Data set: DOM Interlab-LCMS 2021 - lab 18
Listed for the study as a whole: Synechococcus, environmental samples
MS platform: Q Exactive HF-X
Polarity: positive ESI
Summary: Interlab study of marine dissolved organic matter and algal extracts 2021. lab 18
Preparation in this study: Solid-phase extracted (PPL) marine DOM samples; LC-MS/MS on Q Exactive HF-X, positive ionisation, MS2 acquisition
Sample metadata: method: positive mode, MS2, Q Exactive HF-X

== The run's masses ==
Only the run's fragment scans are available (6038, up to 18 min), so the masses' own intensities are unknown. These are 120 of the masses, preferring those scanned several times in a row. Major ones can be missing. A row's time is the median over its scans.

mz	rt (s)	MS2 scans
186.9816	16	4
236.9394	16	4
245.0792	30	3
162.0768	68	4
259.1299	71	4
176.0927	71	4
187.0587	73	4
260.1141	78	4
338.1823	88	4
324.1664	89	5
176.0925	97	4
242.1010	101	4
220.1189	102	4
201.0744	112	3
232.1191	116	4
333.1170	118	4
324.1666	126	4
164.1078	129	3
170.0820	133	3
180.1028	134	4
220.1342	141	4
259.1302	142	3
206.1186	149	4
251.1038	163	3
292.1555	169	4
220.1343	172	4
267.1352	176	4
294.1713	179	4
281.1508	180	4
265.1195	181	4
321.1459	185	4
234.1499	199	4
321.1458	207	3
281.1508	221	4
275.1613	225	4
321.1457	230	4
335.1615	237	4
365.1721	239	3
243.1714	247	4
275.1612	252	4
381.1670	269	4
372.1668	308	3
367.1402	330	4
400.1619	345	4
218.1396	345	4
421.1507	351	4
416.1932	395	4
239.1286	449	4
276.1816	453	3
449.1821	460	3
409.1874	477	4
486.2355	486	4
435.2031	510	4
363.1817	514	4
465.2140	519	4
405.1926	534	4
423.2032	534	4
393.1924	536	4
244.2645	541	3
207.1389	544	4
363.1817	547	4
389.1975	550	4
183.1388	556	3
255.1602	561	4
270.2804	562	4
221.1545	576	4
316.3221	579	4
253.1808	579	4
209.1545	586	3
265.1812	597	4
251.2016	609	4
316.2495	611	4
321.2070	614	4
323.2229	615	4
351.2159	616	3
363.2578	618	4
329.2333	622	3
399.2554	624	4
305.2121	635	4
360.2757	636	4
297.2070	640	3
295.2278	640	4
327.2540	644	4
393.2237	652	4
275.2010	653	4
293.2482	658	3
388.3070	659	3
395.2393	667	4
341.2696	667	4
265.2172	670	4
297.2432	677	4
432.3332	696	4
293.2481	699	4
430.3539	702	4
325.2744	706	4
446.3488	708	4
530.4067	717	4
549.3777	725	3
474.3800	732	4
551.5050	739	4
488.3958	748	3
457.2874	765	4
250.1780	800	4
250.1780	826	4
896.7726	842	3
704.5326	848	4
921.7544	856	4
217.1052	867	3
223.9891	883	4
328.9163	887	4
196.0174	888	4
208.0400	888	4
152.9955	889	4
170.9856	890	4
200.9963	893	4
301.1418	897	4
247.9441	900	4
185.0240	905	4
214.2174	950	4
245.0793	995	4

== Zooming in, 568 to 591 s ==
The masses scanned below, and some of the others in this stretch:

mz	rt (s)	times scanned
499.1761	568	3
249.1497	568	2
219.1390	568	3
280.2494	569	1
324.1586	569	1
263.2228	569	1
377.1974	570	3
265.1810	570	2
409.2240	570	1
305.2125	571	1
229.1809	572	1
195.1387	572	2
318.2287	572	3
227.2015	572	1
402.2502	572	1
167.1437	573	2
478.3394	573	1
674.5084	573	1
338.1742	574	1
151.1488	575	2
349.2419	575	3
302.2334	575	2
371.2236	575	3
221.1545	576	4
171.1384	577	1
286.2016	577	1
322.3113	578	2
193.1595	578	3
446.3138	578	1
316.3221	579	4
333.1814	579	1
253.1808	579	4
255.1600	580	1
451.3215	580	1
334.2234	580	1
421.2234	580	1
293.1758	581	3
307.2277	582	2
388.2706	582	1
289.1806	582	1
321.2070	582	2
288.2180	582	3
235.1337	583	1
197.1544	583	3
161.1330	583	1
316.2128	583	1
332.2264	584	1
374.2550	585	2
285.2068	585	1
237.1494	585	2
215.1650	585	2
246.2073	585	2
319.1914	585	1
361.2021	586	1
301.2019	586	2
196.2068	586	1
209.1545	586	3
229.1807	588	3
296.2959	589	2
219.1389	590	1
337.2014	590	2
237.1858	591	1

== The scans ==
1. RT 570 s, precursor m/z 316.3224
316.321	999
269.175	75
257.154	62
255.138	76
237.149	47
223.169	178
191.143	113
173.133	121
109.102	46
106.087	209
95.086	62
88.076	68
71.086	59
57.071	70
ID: Best ion formula, uncertain: C19H42NO2+. This scan alone may not settle the call.

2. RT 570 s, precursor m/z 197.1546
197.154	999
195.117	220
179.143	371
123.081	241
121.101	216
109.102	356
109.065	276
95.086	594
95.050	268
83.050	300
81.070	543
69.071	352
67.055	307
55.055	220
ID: Ion formula C12H21O2+; adduct and structure open. Estimated probability 1.00.
Peak formulas, by exact mass: 55.055 C4H7+ (loss of C8H14O2) | 67.055 C5H7+ (loss of C7H14O2) | 69.071 C5H9+ (loss of C7H12O2) | 81.070 C6H9+ (loss of C6H12O2) | 83.050 C5H7O+ (loss of C7H14O) | 95.050 C6H7O+ (loss of C6H14O) | 95.086 C7H11+ (loss of C5H10O2) | 109.065 C7H9O+ (loss of C5H12O) | 109.102 C8H13+ (loss of C4H8O2) | 121.101 C9H13+ (loss of C3H8O2) | 123.081 C8H11O+ (loss of C4H10O) | 179.143 C12H19O+ (loss of H2O) | 197.154 precursor

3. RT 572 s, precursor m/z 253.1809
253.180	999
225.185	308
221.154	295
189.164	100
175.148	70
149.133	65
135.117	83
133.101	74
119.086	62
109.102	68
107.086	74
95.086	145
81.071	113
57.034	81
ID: Ion formula C15H25O3+; adduct and structure open. Estimated probability 1.00.
Peak formulas, by exact mass: 57.034 C3H5O+ (loss of C12H20O2) | 81.071 C6H9+ (loss of C9H16O3) | 95.086 C7H11+ (loss of C8H14O3) | 107.086 C8H11+ (loss of C7H14O3) | 109.102 C8H13+ (loss of C7H12O3) | 119.086 C9H11+ (loss of C6H14O3) | 133.101 C10H13+ (loss of C5H12O3) | 135.117 C10H15+ (loss of C5H10O3) | 149.133 C11H17+ (loss of C4H8O3) | 175.148 C13H19+ (loss of C2H6O3) | 189.164 C14H21+ (loss of CH2O2 + H2O) | 221.154 C14H21O2+ (loss of CH4O) | 225.185 C14H25O2+ (loss of CO) | 253.180 precursor

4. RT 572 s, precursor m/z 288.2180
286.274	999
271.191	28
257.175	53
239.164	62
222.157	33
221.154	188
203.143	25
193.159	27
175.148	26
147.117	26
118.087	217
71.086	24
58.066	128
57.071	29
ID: Ion formula C15H30NO4+; adduct and structure open. Some main peaks are unassigned, so the spectrum may be mixed.

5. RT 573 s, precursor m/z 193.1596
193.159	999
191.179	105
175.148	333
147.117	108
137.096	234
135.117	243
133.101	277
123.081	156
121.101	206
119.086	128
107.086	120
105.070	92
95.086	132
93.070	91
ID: Ion formula C13H21O+; adduct and structure open. Estimated probability 0.92.
Peak formulas, by exact mass: 93.070 C7H9+ (loss of C6H12O) | 95.086 C7H11+ (loss of C6H10O) | 105.070 C8H9+ (loss of C5H12O) | 107.086 C8H11+ (loss of C5H10O) | 119.086 C9H11+ (loss of C4H10O) | 121.101 C9H13+ (loss of C4H8O) | 123.081 C8H11O+ (loss of C5H10) | 133.101 C10H13+ (loss of C3H8O) | 135.117 C10H15+ (loss of C3H6O) | 137.096 C9H13O+ (loss of C4H8) | 147.117 C11H15+ (loss of C2H6O) | 175.148 C13H19+ (loss of H2O) | 193.159 precursor

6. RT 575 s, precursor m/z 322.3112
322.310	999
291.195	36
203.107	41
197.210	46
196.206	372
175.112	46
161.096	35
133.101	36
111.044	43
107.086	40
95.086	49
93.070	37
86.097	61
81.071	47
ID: Best ion formula, uncertain: C21H40NO+. Estimated probability 0.72.
Peak formulas, by exact mass: 81.071 C6H9+ | 86.097 C5H12N+ | 93.070 C7H9+ | 95.086 C7H11+ | 107.086 C8H11+ | 133.101 C10H13+ | 196.206 C13H26N+ (loss of C8H14O) | 322.310 precursor

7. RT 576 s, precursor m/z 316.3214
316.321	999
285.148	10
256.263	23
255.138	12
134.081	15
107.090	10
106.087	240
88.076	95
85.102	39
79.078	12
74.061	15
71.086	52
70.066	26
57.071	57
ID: Ion formula C19H42NO2+; adduct and structure open. Estimated probability 1.00.
Peak formulas, by exact mass: 57.071 C4H9+ | 71.086 C5H11+ | 85.102 C6H13+ | 256.263 C16H34NO+ (loss of C3H8O) | 316.321 precursor

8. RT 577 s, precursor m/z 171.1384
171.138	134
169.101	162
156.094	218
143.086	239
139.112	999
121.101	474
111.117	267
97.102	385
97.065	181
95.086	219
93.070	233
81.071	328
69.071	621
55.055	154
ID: Tentatively the lipid FA 9:1 methyl ester (C10H18O2, [M+H]+). Estimated probability 0.51.
Peak formulas, by exact mass: 55.055 C4H7+ (loss of C6H12O2) | 69.071 C5H9+ (loss of C5H10O2) | 81.071 C6H9+ (loss of C4H10O2) | 93.070 C7H9+ | 95.086 C7H11+ (loss of C3H8O2) | 97.065 C6H9O+ (loss of C4H10O) | 97.102 C7H13+ (loss of C3H6O2) | 111.117 C8H15+ (loss of C2H4O2) | 121.101 C9H13+ | 139.112 C9H15O+ (loss of CH4O) | 171.138 precursor

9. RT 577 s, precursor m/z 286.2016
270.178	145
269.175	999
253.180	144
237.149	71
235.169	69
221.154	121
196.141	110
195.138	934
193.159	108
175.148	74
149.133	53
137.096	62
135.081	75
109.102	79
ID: Ion formula C15H28NO4+; adduct and structure open. Estimated probability 1.00.
Peak formulas, by exact mass: 109.102 C8H13+ (loss of C7H15NO4) | 135.081 C9H11O+ | 137.096 C9H13O+ (loss of C6H15NO3) | 149.133 C11H17+ (loss of C4H11NO4) | 175.148 C13H19+ | 193.159 C13H21O+ (loss of C2H7NO3) | 195.138 C12H19O2+ (loss of C3H9NO2) | 221.154 C14H21O2+ | 237.149 C14H21O3+ | 269.175 C15H25O4+ (loss of NH3)

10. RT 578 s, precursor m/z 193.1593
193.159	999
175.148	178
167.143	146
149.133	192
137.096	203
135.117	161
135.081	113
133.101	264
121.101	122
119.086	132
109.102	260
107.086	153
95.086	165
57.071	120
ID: Ion formula C13H21O+; adduct and structure open. Estimated probability 1.00.
Peak formulas, by exact mass: 57.071 C4H9+ (loss of C9H12O) | 95.086 C7H11+ (loss of C6H10O) | 107.086 C8H11+ (loss of C5H10O) | 109.102 C8H13+ (loss of C5H8O) | 119.086 C9H11+ (loss of C4H10O) | 121.101 C9H13+ (loss of C4H8O) | 133.101 C10H13+ (loss of C3H8O) | 135.081 C9H11O+ (loss of C4H10) | 135.117 C10H15+ (loss of C3H6O) | 137.096 C9H13O+ (loss of C4H8) | 149.133 C11H17+ (loss of C2H4O) | 167.143 C11H19O+ (loss of C2H2) | 175.148 C13H19+ (loss of H2O) | 193.159 precursor

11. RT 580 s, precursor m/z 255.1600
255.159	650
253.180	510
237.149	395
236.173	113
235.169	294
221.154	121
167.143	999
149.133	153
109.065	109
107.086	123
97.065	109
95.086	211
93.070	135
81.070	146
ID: Ion formula C14H23O4+; adduct and structure open. Estimated probability 1.00.
Peak formulas, by exact mass: 81.070 C6H9+ (loss of C8H14O4) | 93.070 C7H9+ (loss of C7H14O4) | 95.086 C7H11+ (loss of C7H12O4) | 97.065 C6H9O+ (loss of C8H14O3) | 107.086 C8H11+ (loss of C6H12O4) | 109.065 C7H9O+ (loss of C7H14O3) | 149.133 C11H17+ (loss of C3H6O4) | 167.143 C11H19O+ (loss of C3H4O3) | 237.149 C14H21O3+ (loss of H2O) | 255.159 precursor

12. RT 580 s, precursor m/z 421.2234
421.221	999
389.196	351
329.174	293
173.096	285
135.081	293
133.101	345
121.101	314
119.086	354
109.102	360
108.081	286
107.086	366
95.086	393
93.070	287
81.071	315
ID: Best ion formula, uncertain: C23H33O7+. Estimated probability 0.57.
Peak formulas, by exact mass: 81.071 C6H9+ | 93.070 C7H9+ | 95.086 C7H11+ | 107.086 C8H11+ | 109.102 C8H13+ | 119.086 C9H11+ | 121.101 C9H13+ | 133.101 C10H13+ | 135.081 C9H11O+ | 173.096 C12H13O+ | 329.174 C20H25O4+ (loss of C3H8O3) | 389.196 C22H29O6+ (loss of CH4O) | 421.221 precursor

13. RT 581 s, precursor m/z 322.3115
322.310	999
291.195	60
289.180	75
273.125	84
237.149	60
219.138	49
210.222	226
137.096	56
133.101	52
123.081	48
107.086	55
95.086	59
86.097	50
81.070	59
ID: Best ion formula, uncertain: C21H40NO+. This scan alone may not settle the call. Estimated probability 0.69.
Peak formulas, by exact mass: 81.070 C6H9+ | 86.097 C5H12N+ | 95.086 C7H11+ | 107.086 C8H11+ | 123.081 C8H11O+ (loss of C13H29N) | 133.101 C10H13+ | 137.096 C9H13O+ (loss of C12H27N) | 210.222 C14H28N+ (loss of C7H12O) | 322.310 precursor

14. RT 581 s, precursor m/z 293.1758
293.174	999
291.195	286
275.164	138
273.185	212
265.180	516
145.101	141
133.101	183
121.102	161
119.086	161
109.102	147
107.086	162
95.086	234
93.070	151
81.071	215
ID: Ion formula C17H25O4+; adduct and structure open. Estimated probability 1.00.
Peak formulas, by exact mass: 81.071 C6H9+ | 93.070 C7H9+ | 95.086 C7H11+ (loss of C10H14O4) | 107.086 C8H11+ (loss of C9H14O4) | 109.102 C8H13+ (loss of C9H12O4) | 119.086 C9H11+ (loss of C8H14O4) | 121.102 C9H13+ (loss of C8H12O4) | 133.101 C10H13+ (loss of C7H12O4) | 145.101 C11H13+ (loss of C6H12O4) | 265.180 C16H25O3+ (loss of CO) | 275.164 C17H23O3+ (loss of H2O) | 293.174 precursor

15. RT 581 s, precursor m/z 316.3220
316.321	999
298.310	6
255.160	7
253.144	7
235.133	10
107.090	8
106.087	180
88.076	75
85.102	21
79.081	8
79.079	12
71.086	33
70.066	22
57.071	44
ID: Ion formula C19H42NO2+; adduct and structure open. Estimated probability 1.00.
Peak formulas, by exact mass: 57.071 C4H9+ | 71.086 C5H11+ | 85.102 C6H13+ | 316.321 precursor

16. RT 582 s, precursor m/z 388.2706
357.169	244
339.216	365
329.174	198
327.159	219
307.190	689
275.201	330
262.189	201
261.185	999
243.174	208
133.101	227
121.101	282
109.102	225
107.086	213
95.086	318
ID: C20H38NO6+; most likely C20H34O6 as [M+NH4]+. No structure assigned. Estimated probability 0.98.
Peak formulas, by exact mass: 95.086 C7H11+ | 107.086 C8H11+ | 109.102 C8H13+ | 121.101 C9H13+ | 133.101 C10H13+ | 243.174 C17H23O+ | 261.185 C17H25O2+ | 275.201 C18H27O2+ | 307.190 C18H27O4+ | 339.216 C19H31O5+

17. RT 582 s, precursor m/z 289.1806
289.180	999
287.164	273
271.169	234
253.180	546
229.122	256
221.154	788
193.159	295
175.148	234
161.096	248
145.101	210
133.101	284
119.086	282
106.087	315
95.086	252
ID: Ion formula C18H25O3+; adduct and structure open. Estimated probability 0.92.
Peak formulas, by exact mass: 95.086 C7H11+ (loss of C11H14O3) | 119.086 C9H11+ (loss of C9H14O3) | 133.101 C10H13+ (loss of C8H12O3) | 145.101 C11H13+ (loss of C7H12O3) | 161.096 C11H13O+ (loss of C7H12O2) | 175.148 C13H19+ (loss of C5H6O3) | 193.159 C13H21O+ (loss of C5H4O2) | 221.154 C14H21O2+ (loss of C4H4O) | 229.122 C15H17O2+ (loss of C3H8O) | 271.169 C18H23O2+ (loss of H2O) | 289.180 precursor

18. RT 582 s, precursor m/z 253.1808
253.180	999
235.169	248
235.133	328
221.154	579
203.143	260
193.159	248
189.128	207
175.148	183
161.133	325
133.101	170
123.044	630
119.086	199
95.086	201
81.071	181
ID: Ion formula C15H25O3+; adduct and structure open. Estimated probability 1.00.
Peak formulas, by exact mass: 81.071 C6H9+ (loss of C9H16O3) | 95.086 C7H11+ (loss of C8H14O3) | 119.086 C9H11+ (loss of C6H14O3) | 123.044 C7H7O2+ (loss of C8H18O) | 133.101 C10H13+ (loss of C5H12O3) | 161.133 C12H17+ (loss of C3H8O3) | 175.148 C13H19+ (loss of C2H6O3) | 189.128 C13H17O+ | 193.159 C13H21O+ (loss of C2H4O2) | 203.143 C14H19O+ | 221.154 C14H21O2+ (loss of CH4O) | 235.169 C15H23O2+ (loss of H2O) | 253.180 precursor

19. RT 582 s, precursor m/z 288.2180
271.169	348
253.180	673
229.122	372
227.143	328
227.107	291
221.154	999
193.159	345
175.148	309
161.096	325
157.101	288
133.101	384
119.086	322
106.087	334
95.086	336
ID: Best ion formula, uncertain: C15H30NO4+. Estimated probability 0.81.
Peak formulas, by exact mass: 95.086 C7H11+ (loss of C8H19NO4) | 119.086 C9H11+ | 133.101 C10H13+ | 157.101 C12H13+ | 175.148 C13H19+ | 193.159 C13H21O+ | 221.154 C14H21O2+ | 253.180 C15H25O3+ (loss of H2O + NH3)

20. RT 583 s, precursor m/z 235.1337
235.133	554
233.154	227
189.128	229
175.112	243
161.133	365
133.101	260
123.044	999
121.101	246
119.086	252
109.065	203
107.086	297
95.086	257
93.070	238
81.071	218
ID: Ion formula C14H19O3+; adduct and structure open. Estimated probability 1.00.
Peak formulas, by exact mass: 81.071 C6H9+ (loss of C8H10O3) | 93.070 C7H9+ (loss of C7H10O3) | 95.086 C7H11+ (loss of C7H8O3) | 107.086 C8H11+ (loss of C6H8O3) | 109.065 C7H9O+ (loss of C7H10O2) | 119.086 C9H11+ (loss of C5H8O3) | 121.101 C9H13+ (loss of C5H6O3) | 123.044 C7H7O2+ (loss of C7H12O) | 133.101 C10H13+ (loss of C4H6O3) | 161.133 C12H17+ (loss of C2H2O3) | 175.112 C12H15O+ (loss of C2H4O2) | 189.128 C13H17O+ (loss of CH2O2) | 235.133 precursor

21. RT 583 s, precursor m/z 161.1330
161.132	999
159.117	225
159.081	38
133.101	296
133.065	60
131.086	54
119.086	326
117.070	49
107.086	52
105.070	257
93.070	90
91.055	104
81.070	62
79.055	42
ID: Ion formula C12H17+; adduct and structure open. Estimated probability 0.99.
Peak formulas, by exact mass: 79.055 C6H7+ (loss of C6H10) | 81.070 C6H9+ (loss of C6H8) | 91.055 C7H7+ (loss of C5H10) | 93.070 C7H9+ (loss of C5H8) | 105.070 C8H9+ (loss of C4H8) | 107.086 C8H11+ (loss of C4H6) | 117.070 C9H9+ (loss of C3H8) | 119.086 C9H11+ (loss of C3H6) | 131.086 C10H11+ (loss of C2H6) | 133.101 C10H13+ (loss of C2H4) | 161.132 precursor

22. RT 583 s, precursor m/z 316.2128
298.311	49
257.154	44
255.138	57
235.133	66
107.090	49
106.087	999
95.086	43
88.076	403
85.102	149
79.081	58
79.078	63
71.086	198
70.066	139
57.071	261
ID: Ion formula C16H30NO5+; adduct and structure open. Estimated probability 0.99.
Peak formulas, by exact mass: 57.071 C4H9+ | 71.086 C5H11+ | 85.102 C6H13+ | 95.086 C7H11+ | 235.133 C14H19O3+

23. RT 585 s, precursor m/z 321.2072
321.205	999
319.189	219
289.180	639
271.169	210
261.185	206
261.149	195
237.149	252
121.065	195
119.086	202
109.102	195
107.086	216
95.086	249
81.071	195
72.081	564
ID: C19H29O4+; most likely C19H28O4 as [M+H]+. No structure assigned. Estimated probability 0.83.
Ranked candidates for C19H28O4 [M+H]+: 0.20 3-HYDROXY-4-(SUCCIN-2-YL)-CARYOLANE delta-LACTONE, CC12CCC3C(CC3(C)C)C3(C1)OC(=O)CC(C(=O)O)C3CC2 | 0.80 none of these
Peak formulas, by exact mass: 81.071 C6H9+ | 95.086 C7H11+ | 107.086 C8H11+ | 109.102 C8H13+ | 119.086 C9H11+ | 121.065 C8H9O+ | 237.149 C14H21O3+ (loss of C5H8O) | 261.149 C16H21O3+ (loss of C3H8O) | 261.185 C17H25O2+ (loss of C2H4O2) | 271.169 C18H23O2+ | 289.180 C18H25O3+ (loss of CH4O) | 321.205 precursor

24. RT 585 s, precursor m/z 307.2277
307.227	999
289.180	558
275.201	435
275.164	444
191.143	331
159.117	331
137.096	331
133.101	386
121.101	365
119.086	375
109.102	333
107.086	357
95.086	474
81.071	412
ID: Ion formula C19H31O3+; adduct and structure open. Estimated probability 1.00.
Peak formulas, by exact mass: 81.071 C6H9+ | 95.086 C7H11+ | 107.086 C8H11+ | 109.102 C8H13+ (loss of C11H18O3) | 119.086 C9H11+ (loss of C10H20O3) | 121.101 C9H13+ (loss of C10H18O3) | 133.101 C10H13+ (loss of C9H18O3) | 137.096 C9H13O+ (loss of C10H18O2) | 159.117 C12H15+ (loss of C7H16O3) | 191.143 C13H19O+ (loss of C6H12O2) | 275.201 C18H27O2+ (loss of CH4O) | 307.227 precursor

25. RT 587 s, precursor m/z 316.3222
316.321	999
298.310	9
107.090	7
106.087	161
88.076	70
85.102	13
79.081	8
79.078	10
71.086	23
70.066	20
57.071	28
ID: Ion formula C19H42NO2+; adduct and structure open. Estimated probability 1.00.
Peak formulas, by exact mass: 57.071 C4H9+ | 71.086 C5H11+ | 85.102 C6H13+ | 298.310 C19H40NO+ (loss of H2O) | 316.321 precursor

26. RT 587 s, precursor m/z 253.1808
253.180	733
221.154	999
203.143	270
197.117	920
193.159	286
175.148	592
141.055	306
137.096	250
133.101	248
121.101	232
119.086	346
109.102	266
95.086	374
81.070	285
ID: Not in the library, but it fragments like Methyl jasmonate (CCC=CCC1C(=O)CCC1CC(=O)OC) offset by +28.0313 = +C2H4. 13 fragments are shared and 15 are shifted. Ion C15H25O3+, neutral C15H24O3. The link is tentative.
Peak formulas, by exact mass: 81.070 C6H9+ (loss of C9H16O3) | 95.086 C7H11+ (loss of C8H14O3) | 109.102 C8H13+ (loss of C7H12O3) | 119.086 C9H11+ (loss of C6H14O3) | 121.101 C9H13+ (loss of C6H12O3) | 133.101 C10H13+ (loss of C5H12O3) | 137.096 C9H13O+ (loss of C6H12O2) | 175.148 C13H19+ (loss of C2H6O3) | 193.159 C13H21O+ (loss of C2H4O2) | 197.117 C11H17O3+ (loss of C4H8) | 203.143 C14H19O+ | 221.154 C14H21O2+ (loss of CH4O) | 253.180 precursor

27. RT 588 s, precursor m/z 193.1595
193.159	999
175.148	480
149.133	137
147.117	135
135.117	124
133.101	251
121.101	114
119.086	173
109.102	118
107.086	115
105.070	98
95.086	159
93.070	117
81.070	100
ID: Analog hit: 12-Hydroxy lauric acid | O=C(O)CCCCCCCCCCCO | [M+H-2H2O]+ | delta +12.0000 | +C. (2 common, 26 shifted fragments) That gives C13H21O+. The scaffold is a hypothesis.
Peak formulas, by exact mass: 81.070 C6H9+ (loss of C7H12O) | 93.070 C7H9+ (loss of C6H12O) | 95.086 C7H11+ (loss of C6H10O) | 105.070 C8H9+ (loss of C5H12O) | 107.086 C8H11+ (loss of C5H10O) | 109.102 C8H13+ (loss of C5H8O) | 119.086 C9H11+ (loss of C4H10O) | 121.101 C9H13+ (loss of C4H8O) | 133.101 C10H13+ (loss of C3H8O) | 135.117 C10H15+ (loss of C3H6O) | 147.117 C11H15+ (loss of C2H6O) | 149.133 C11H17+ (loss of C2H4O) | 175.148 C13H19+ (loss of H2O) | 193.159 precursor

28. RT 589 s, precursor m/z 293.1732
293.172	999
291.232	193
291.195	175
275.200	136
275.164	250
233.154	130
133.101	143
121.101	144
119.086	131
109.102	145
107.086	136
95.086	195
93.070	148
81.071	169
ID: Best ion formula, uncertain: C15H26NaO4+. This spectrum alone may not be enough to confirm it. Estimated probability 0.69.
Peak formulas, by exact mass: 81.071 C6H9+ | 93.070 C7H9+ | 95.086 C7H11+ (loss of C8H15NaO4) | 107.086 C8H11+ (loss of C7H15NaO4) | 109.102 C8H13+ (loss of C7H13NaO4) | 119.086 C9H11+ | 121.101 C9H13+ (loss of C6H13NaO4) | 133.101 C10H13+ | 233.154 C15H21O2+ | 293.172 precursor

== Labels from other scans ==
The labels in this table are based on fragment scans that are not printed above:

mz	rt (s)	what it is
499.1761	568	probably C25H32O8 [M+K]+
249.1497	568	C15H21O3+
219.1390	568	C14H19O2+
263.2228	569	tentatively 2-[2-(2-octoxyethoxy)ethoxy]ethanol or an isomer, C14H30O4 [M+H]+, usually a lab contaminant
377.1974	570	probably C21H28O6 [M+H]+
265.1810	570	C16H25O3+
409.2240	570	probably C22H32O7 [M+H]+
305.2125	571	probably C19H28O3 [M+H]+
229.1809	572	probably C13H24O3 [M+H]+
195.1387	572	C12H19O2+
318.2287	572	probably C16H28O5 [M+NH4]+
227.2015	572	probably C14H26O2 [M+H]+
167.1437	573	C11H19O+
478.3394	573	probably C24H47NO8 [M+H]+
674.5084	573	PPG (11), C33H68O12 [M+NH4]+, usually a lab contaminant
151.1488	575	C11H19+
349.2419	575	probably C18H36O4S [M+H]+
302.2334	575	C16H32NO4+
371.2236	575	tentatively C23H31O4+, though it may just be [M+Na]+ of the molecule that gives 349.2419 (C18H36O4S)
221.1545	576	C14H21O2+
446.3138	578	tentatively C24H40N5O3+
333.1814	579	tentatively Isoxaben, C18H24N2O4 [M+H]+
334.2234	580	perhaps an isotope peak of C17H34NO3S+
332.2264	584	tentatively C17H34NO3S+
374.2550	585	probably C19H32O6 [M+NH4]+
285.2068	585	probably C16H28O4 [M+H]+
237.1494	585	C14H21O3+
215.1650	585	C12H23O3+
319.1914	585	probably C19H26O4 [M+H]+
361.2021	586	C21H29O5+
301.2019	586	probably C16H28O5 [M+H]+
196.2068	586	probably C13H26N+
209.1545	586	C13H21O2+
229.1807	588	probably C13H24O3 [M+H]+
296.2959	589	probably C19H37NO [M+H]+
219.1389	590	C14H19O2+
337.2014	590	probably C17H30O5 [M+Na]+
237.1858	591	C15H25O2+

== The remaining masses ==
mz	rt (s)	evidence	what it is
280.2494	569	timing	probably [M+NH4]+ of the molecule that gives 263.2228 (tentatively 2-[2-(2-octoxyethoxy)ethoxy]ethanol or an isomer), usually a lab contaminant
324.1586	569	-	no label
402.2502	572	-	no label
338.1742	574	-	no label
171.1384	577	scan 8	tentatively FA 9:1 methyl ester, C10H18O2 [M+H]+
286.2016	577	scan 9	C15H28NO4+
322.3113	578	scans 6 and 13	tentatively C21H40NO+
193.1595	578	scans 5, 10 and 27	C13H21O+
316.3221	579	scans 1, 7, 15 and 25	tentatively C19H42NO2+
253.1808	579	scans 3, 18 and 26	C15H25O3+
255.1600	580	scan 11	C14H23O4+
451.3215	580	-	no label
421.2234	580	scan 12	tentatively C23H33O7+
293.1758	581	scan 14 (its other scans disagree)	C17H25O4+
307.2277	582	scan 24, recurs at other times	C19H31O3+ (perhaps background, or a peak's tail)
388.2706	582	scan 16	probably C20H34O6 [M+NH4]+
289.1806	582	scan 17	C18H25O3+
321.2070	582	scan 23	probably C19H28O4 [M+H]+
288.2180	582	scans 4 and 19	probably C15H30NO4+ (the spectrum may be mixed)
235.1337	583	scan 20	C14H19O3+
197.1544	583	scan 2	C12H21O2+
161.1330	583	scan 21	C12H17+
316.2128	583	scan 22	C16H30NO5+
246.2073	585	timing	probably [M+NH4]+ of the molecule that gives 229.1807 (C13H24O3)

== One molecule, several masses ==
- At 569 s, 2 masses probably come from one molecule, tentatively 2-[2-(2-octoxyethoxy)ethoxy]ethanol or an isomer (C14H30O4), usually a lab contaminant: 263.2228 [M+H]+ and 280.2494 [M+NH4]+.
- At 588 s, 2 masses probably come from one molecule, C13H24O3: 229.1807 [M+H]+ and 246.2073 [M+NH4]+.